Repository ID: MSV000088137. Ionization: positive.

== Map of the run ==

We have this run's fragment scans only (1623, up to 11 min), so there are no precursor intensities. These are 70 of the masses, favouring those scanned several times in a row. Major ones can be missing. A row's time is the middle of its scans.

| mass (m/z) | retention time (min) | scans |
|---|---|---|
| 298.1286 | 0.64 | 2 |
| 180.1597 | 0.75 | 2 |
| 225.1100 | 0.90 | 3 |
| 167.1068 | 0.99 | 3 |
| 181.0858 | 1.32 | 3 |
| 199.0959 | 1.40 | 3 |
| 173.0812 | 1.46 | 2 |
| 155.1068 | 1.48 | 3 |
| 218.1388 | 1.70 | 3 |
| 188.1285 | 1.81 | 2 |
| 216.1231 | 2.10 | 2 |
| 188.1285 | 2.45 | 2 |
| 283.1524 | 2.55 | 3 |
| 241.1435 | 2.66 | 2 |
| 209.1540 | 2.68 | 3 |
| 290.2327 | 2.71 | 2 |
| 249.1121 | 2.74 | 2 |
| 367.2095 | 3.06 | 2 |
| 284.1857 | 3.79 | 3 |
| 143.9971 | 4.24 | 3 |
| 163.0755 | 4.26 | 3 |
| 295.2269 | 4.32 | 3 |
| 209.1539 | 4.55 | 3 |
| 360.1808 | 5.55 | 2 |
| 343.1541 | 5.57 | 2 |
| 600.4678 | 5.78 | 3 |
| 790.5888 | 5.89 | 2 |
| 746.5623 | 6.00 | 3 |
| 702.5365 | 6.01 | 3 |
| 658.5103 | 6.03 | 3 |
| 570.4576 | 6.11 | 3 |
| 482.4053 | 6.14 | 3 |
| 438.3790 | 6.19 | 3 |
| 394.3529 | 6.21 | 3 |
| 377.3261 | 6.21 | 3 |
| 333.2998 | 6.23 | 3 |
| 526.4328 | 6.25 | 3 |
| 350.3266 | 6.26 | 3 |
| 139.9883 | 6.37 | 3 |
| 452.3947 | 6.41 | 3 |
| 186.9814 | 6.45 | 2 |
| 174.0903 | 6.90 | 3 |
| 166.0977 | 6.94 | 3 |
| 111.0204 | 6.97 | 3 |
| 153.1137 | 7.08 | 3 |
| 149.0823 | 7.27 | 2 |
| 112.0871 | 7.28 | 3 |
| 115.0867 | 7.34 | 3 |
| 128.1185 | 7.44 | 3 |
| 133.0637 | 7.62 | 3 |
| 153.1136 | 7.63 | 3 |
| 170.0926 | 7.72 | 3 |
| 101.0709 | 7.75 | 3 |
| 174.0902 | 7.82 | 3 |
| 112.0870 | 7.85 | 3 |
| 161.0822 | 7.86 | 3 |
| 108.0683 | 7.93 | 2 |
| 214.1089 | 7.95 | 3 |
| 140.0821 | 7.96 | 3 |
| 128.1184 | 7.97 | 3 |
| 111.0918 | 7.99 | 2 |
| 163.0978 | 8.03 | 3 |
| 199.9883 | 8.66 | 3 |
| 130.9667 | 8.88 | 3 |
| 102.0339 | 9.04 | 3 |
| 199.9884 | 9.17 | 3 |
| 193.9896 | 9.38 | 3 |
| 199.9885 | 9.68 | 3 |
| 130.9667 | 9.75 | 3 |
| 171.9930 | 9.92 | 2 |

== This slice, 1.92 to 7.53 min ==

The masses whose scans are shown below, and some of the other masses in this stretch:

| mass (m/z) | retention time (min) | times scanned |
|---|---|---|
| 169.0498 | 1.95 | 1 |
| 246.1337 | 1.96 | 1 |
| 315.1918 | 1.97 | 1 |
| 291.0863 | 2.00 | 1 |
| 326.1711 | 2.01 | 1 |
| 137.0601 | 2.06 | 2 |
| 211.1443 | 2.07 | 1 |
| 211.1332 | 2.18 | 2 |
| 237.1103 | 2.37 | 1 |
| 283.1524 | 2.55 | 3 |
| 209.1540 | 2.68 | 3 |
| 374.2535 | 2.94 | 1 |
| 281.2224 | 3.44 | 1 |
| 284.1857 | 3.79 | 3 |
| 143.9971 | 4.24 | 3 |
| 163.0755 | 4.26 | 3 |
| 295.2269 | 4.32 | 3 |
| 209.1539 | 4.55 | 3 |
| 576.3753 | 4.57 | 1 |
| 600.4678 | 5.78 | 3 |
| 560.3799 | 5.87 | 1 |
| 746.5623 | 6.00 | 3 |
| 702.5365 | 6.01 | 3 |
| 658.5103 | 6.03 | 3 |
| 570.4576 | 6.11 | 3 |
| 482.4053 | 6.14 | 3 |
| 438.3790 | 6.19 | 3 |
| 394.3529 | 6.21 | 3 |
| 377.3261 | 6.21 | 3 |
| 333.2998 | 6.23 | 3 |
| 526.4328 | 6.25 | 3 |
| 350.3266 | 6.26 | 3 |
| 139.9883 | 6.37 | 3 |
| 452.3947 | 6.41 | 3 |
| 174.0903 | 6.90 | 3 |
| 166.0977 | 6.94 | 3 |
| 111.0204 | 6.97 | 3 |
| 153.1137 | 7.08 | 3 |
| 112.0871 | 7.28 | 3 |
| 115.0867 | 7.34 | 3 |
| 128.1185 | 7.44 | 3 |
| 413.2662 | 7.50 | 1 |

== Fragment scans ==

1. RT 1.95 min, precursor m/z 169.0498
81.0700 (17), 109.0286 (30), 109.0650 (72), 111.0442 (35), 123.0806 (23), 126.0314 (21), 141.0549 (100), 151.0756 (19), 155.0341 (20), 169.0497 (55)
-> Likely formula C8H8O4 ([M+H]+, ion C8H9O4+). (p = 0.95).
Ranked candidates for C8H8O4 [M+H]+: 2,6-Dimethoxyquinone, COC1=CC(=O)C=C(OC)C1=O 18%; 2,5-Dimethoxy-1,4-benzoquinone, COC1=CC(=O)C(OC)=CC1=O 14%; 4,5-dimethoxycyclohexa-3,5-diene-1,2-dione, COC1=CC(=O)C(=O)C=C1OC 5%; 3,5-dimethoxycyclohexa-3,5-diene-1,2-dione, COC1=CC(=O)C(=O)C(OC)=C1 4%; none of these 59%
Peak assignments: 81.0700 C6H9+; 109.0286 C6H5O2+; 111.0442 C6H7O2+; 126.0314 C6H6O3+•; 141.0549 C7H9O3+; 155.0341 C7H7O4+; 169.0497 C8H9O4+ (precursor)

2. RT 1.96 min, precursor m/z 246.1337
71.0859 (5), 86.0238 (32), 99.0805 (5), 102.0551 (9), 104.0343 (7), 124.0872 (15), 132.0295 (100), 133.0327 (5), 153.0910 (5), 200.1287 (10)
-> Likely formula C11H19NO5 ([M+H]+, ion C11H20NO5+). (p = 0.99). Class: Carboxylic acids and derivatives.
Ranked candidates for C11H19NO5 [M+H]+: CCCCCC(=O)CC(NCC(=O)O)C(=O)O (in silico) 21%; none of these 79%
Peak assignments: 71.0859 C5H11+; 86.0238 C3H4NO2+; 99.0805 C6H11O+; 102.0551 C4H8NO2+; 104.0343 C3H6NO3+; 132.0295 C4H6NO4+; 153.0910 C9H13O2+; 200.1287 C10H18NO3+

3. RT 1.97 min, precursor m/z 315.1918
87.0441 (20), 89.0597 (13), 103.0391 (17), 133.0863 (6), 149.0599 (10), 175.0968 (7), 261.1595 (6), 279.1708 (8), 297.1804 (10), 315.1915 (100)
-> Likely formula C15H26N2O5 ([M+H]+, ion C15H27N2O5+). (p = 0.88).
Peak assignments: 87.0441 C4H7O2+; 89.0597 C4H9O2+; 103.0391 C4H7O3+; 133.0863 C6H13O3+; 149.0599 C9H9O2+; 175.0968 C8H15O4+; 261.1595 C15H21N2O2+; 279.1708 C15H23N2O3+; 297.1804 C15H25N2O4+; 315.1915 C15H27N2O5+ (precursor)

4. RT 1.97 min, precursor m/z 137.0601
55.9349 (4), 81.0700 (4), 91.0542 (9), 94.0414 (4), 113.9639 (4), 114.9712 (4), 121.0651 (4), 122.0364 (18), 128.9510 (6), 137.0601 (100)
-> Composition C8H9O2+; not identified further. Possibly formed in the source. (p = 0.95).
Peak assignments: 81.0700 C6H9+; 91.0542 C7H7+; 94.0414 C6H6O+•; 122.0364 C7H6O2+•; 137.0601 C8H9O2+ (precursor)

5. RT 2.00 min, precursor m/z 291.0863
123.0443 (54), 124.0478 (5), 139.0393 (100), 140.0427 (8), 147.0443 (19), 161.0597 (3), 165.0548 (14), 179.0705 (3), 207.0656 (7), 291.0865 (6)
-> [M+H]+, C15H14O6, Oc1cc(O)c2c(c1)OC(c1ccc(O)c(O)c1)C(O)C2, epicatechin [level 2] Ambiguous: 3`,4,4`,5,7-Pentahydroxyflavan (Oc1cc(O)c2c(c1)OC(c1ccc(O)c(O)c1)CC2O) fits too.
Peak assignments: 123.0443 C7H7O2+; 139.0393 C7H7O3+; 147.0443 C9H7O2+; 161.0597 C10H9O2+; 165.0548 C9H9O3+; 179.0705 C10H11O3+; 207.0656 C11H11O4+; 291.0865 C15H15O6+ (precursor)

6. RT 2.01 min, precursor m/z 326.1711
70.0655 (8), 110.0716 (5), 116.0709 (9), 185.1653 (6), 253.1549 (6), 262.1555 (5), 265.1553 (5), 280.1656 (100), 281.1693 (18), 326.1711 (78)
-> Likely formula C15H23N3O5 ([M+H]+, ion C15H24N3O5+). (p = 0.79).
Peak assignments: 70.0655 C4H8N+; 110.0716 C5H8N3+; 116.0709 C5H10NO2+; 185.1653 C10H21N2O+; 253.1549 C13H21N2O3+; 262.1555 C14H20N3O2+; 265.1553 C14H21N2O3+; 280.1656 C14H22N3O3+; 326.1711 C15H24N3O5+ (precursor)

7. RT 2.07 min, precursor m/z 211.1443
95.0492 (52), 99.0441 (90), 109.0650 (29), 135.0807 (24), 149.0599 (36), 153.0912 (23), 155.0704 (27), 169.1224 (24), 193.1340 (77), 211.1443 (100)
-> Composition C11H19N2O2+; not identified further. (p = 0.99).
Peak assignments: 95.0492 C6H7O+; 99.0441 C5H7O2+; 109.0650 C7H9O+; 135.0807 C9H11O+; 153.0912 C9H13O2+; 169.1224 C10H17O2+; 193.1340 C11H17N2O+; 211.1443 C11H19N2O2+ (precursor)

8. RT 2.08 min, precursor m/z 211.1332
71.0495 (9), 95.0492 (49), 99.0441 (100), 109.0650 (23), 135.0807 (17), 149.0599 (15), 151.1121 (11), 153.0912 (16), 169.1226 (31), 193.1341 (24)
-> Composition C12H19O3+; not identified further. (p = 1.00).
Peak assignments: 71.0495 C4H7O+; 95.0492 C6H7O+; 99.0441 C5H7O2+; 109.0650 C7H9O+; 135.0807 C9H11O+; 149.0599 C9H9O2+; 151.1121 C10H15O+; 153.0912 C9H13O2+; 169.1226 C10H17O2+

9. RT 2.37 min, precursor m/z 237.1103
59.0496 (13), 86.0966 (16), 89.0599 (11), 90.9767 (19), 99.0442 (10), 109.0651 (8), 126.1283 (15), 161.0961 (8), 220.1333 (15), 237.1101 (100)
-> Fragments with one fitting formula: 109.0651 C7H9O+, 99.0442 C5H7O2+, 89.0599 C4H9O2+, 86.0966 C5H12N+, 59.0496 C3H7O+.

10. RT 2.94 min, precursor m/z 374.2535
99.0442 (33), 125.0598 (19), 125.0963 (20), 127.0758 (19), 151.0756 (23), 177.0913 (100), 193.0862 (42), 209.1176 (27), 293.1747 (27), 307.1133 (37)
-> Likely formula C19H32O6 ([M+NH4]+, ion C19H36NO6+). (p = 0.85).
Peak assignments: 99.0442 C5H7O2+; 125.0598 C7H9O2+; 125.0963 C8H13O+; 127.0758 C7H11O2+; 151.0756 C9H11O2+; 177.0913 C11H13O2+; 193.0862 C11H13O3+; 293.1747 C17H25O4+

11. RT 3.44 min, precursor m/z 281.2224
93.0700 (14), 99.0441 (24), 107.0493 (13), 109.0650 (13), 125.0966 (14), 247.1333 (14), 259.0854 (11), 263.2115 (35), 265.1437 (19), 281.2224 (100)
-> Ion formula probably C16H29N2O2+. (p = 0.81).
Peak assignments: 93.0700 C7H9+; 99.0441 C5H7O2+; 107.0493 C7H7O+; 109.0650 C7H9O+; 125.0966 C8H13O+; 263.2115 C16H27N2O+; 281.2224 C16H29N2O2+ (precursor)

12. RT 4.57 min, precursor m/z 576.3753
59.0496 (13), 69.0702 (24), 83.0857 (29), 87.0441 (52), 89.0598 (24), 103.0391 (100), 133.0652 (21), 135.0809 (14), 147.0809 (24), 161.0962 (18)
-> Likely formula C29H50O10 ([M+NH4]+, ion C29H54NO10+). (p = 0.88).
Peak assignments: 59.0496 C3H7O+; 69.0702 C5H9+; 83.0857 C6H11+; 87.0441 C4H7O2+; 89.0598 C4H9O2+; 103.0391 C4H7O3+; 133.0652 C9H9O+; 135.0809 C9H11O+; 147.0809 C10H11O+; 161.0962 C11H13O+

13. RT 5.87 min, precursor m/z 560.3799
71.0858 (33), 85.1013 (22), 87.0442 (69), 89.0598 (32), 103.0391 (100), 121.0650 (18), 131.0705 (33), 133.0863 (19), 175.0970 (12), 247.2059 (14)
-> Tentatively CCCCCCCCCc1ccc(OCCOCCOCCOCCOCCOCCOCC(=O)O)cc1 or a related isomer (C29H50O9, [M+NH4]+). (p = 0.52).
Ranked candidates for C29H50O9 [M+NH4]+: CCCCCCCCCc1ccc(OCCOCCOCCOCCOCCOCCOCC(=O)O)cc1 36%; CCC(C)CCC(CC)c1ccc(OCCOCCOCCOCCOCCOCCOCC(=O)O)cc1 8%; none of these 56%
Peak assignments: 71.0858 C5H11+; 85.1013 C6H13+; 87.0442 C4H7O2+; 89.0598 C4H9O2+; 103.0391 C4H7O3+; 121.0650 C8H9O+; 131.0705 C6H11O3+; 133.0863 C6H13O3+; 175.0970 C8H15O4+; 247.2059 C17H27O+

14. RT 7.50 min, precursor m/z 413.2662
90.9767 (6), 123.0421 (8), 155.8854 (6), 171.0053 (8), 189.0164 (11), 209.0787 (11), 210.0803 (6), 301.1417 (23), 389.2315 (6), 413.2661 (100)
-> Likely formula C24H38O4 ([M+Na]+, ion C24H38NaO4+). (p = 0.86). Class: Benzene and substituted derivatives.
Ranked candidates for C24H38O4 [M+Na]+: Dioctyl Phthalate, CCCCCCCCOC(=O)c1ccccc1C(=O)OCCCCCCCC 29%; Diisooctyl phthalate, CC(C)CCCCCOC(=O)c1ccccc1C(=O)OCCCCCC(C)C 21%; CCCCCCC(C)OC(=O)c1ccccc1C(=O)OC(C)CCCCCC 6%; 2-hexadecoxycarbonylbenzoic acid, CCCCCCCCCCCCCCCCOC(=O)c1ccccc1C(=O)O 4%; none of these 40%
Peak assignments: 123.0421 C5H8NaO2+; 189.0164 C8H6NaO4+; 209.0787 C9H14NaO4+; 301.1417 C16H22NaO4+; 413.2661 C24H38NaO4+ (precursor)

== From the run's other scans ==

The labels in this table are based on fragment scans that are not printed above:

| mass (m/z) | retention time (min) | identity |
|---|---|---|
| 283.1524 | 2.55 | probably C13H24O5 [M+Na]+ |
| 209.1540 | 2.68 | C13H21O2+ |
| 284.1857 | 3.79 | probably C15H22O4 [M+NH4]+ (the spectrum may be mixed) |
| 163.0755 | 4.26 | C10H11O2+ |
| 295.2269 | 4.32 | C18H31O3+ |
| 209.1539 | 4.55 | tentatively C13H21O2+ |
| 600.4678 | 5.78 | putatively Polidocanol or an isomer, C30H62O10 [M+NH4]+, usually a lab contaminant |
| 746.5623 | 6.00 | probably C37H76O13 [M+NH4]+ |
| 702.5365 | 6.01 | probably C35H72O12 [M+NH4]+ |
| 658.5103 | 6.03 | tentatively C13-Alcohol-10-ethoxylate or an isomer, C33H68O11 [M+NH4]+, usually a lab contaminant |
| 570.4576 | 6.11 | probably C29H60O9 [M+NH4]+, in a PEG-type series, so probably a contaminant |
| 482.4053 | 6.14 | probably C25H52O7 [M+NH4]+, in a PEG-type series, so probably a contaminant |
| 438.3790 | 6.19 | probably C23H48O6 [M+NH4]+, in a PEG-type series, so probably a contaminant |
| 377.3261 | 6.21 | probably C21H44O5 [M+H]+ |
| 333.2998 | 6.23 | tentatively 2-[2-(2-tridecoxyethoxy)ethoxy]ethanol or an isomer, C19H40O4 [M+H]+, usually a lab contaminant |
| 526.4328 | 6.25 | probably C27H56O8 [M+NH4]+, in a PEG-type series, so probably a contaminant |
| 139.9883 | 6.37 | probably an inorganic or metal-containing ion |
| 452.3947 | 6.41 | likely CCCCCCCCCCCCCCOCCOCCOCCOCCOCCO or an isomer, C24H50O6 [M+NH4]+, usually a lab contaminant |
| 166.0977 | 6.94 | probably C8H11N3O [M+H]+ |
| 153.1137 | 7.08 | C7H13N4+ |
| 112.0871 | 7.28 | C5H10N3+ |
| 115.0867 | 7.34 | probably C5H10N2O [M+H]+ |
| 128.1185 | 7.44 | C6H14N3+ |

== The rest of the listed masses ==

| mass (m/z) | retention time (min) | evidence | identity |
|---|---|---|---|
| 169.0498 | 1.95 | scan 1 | probably C8H8O4 [M+H]+ |
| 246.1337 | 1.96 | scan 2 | probably C11H19NO5 [M+H]+ |
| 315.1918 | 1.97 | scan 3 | probably C15H26N2O5 [M+H]+ |
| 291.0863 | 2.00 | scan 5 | putatively epicatechin or an isomer, C15H14O6 [M+H]+ |
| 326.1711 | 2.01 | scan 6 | probably C15H23N3O5 [M+H]+ |
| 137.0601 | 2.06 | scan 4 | C8H9O2+ |
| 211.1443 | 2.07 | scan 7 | C11H19N2O2+ |
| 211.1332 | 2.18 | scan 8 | C12H19O3+ |
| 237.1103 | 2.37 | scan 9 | not assigned |
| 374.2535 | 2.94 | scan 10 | probably C19H32O6 [M+NH4]+ |
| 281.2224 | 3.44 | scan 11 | tentatively C16H29N2O2+ |
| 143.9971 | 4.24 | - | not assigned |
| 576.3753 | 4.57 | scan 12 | probably C29H50O10 [M+NH4]+ |
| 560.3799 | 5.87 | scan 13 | tentatively CCCCCCCCCc1ccc(OCCOCCOCCOCCOCCOCCOCC(=O)O)cc1 or an isomer, C29H50O9 [M+NH4]+, usually a lab contaminant |
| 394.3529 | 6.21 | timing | probably [M+NH4]+ of the molecule that gives 377.3261 (C21H44O5) |
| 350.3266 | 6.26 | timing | probably [M+NH4]+ of the molecule that gives 333.2998 (tentatively 2-[2-(2-tridecoxyethoxy)ethoxy]ethanol or an isomer), usually a lab contaminant |
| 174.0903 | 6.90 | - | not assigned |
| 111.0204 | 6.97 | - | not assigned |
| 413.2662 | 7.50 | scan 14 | probably C24H38O4 [M+Na]+ |

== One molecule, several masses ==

- At 6.21 min, 2 masses probably come from one molecule, C21H44O5: 377.3261 [M+H]+ and 394.3529 [M+NH4]+.
- At 6.23 min, 2 masses probably come from one molecule, tentatively 2-[2-(2-tridecoxyethoxy)ethoxy]ethanol or an isomer (C19H40O4), usually a lab contaminant: 333.2998 [M+H]+ and 350.3266 [M+NH4]+.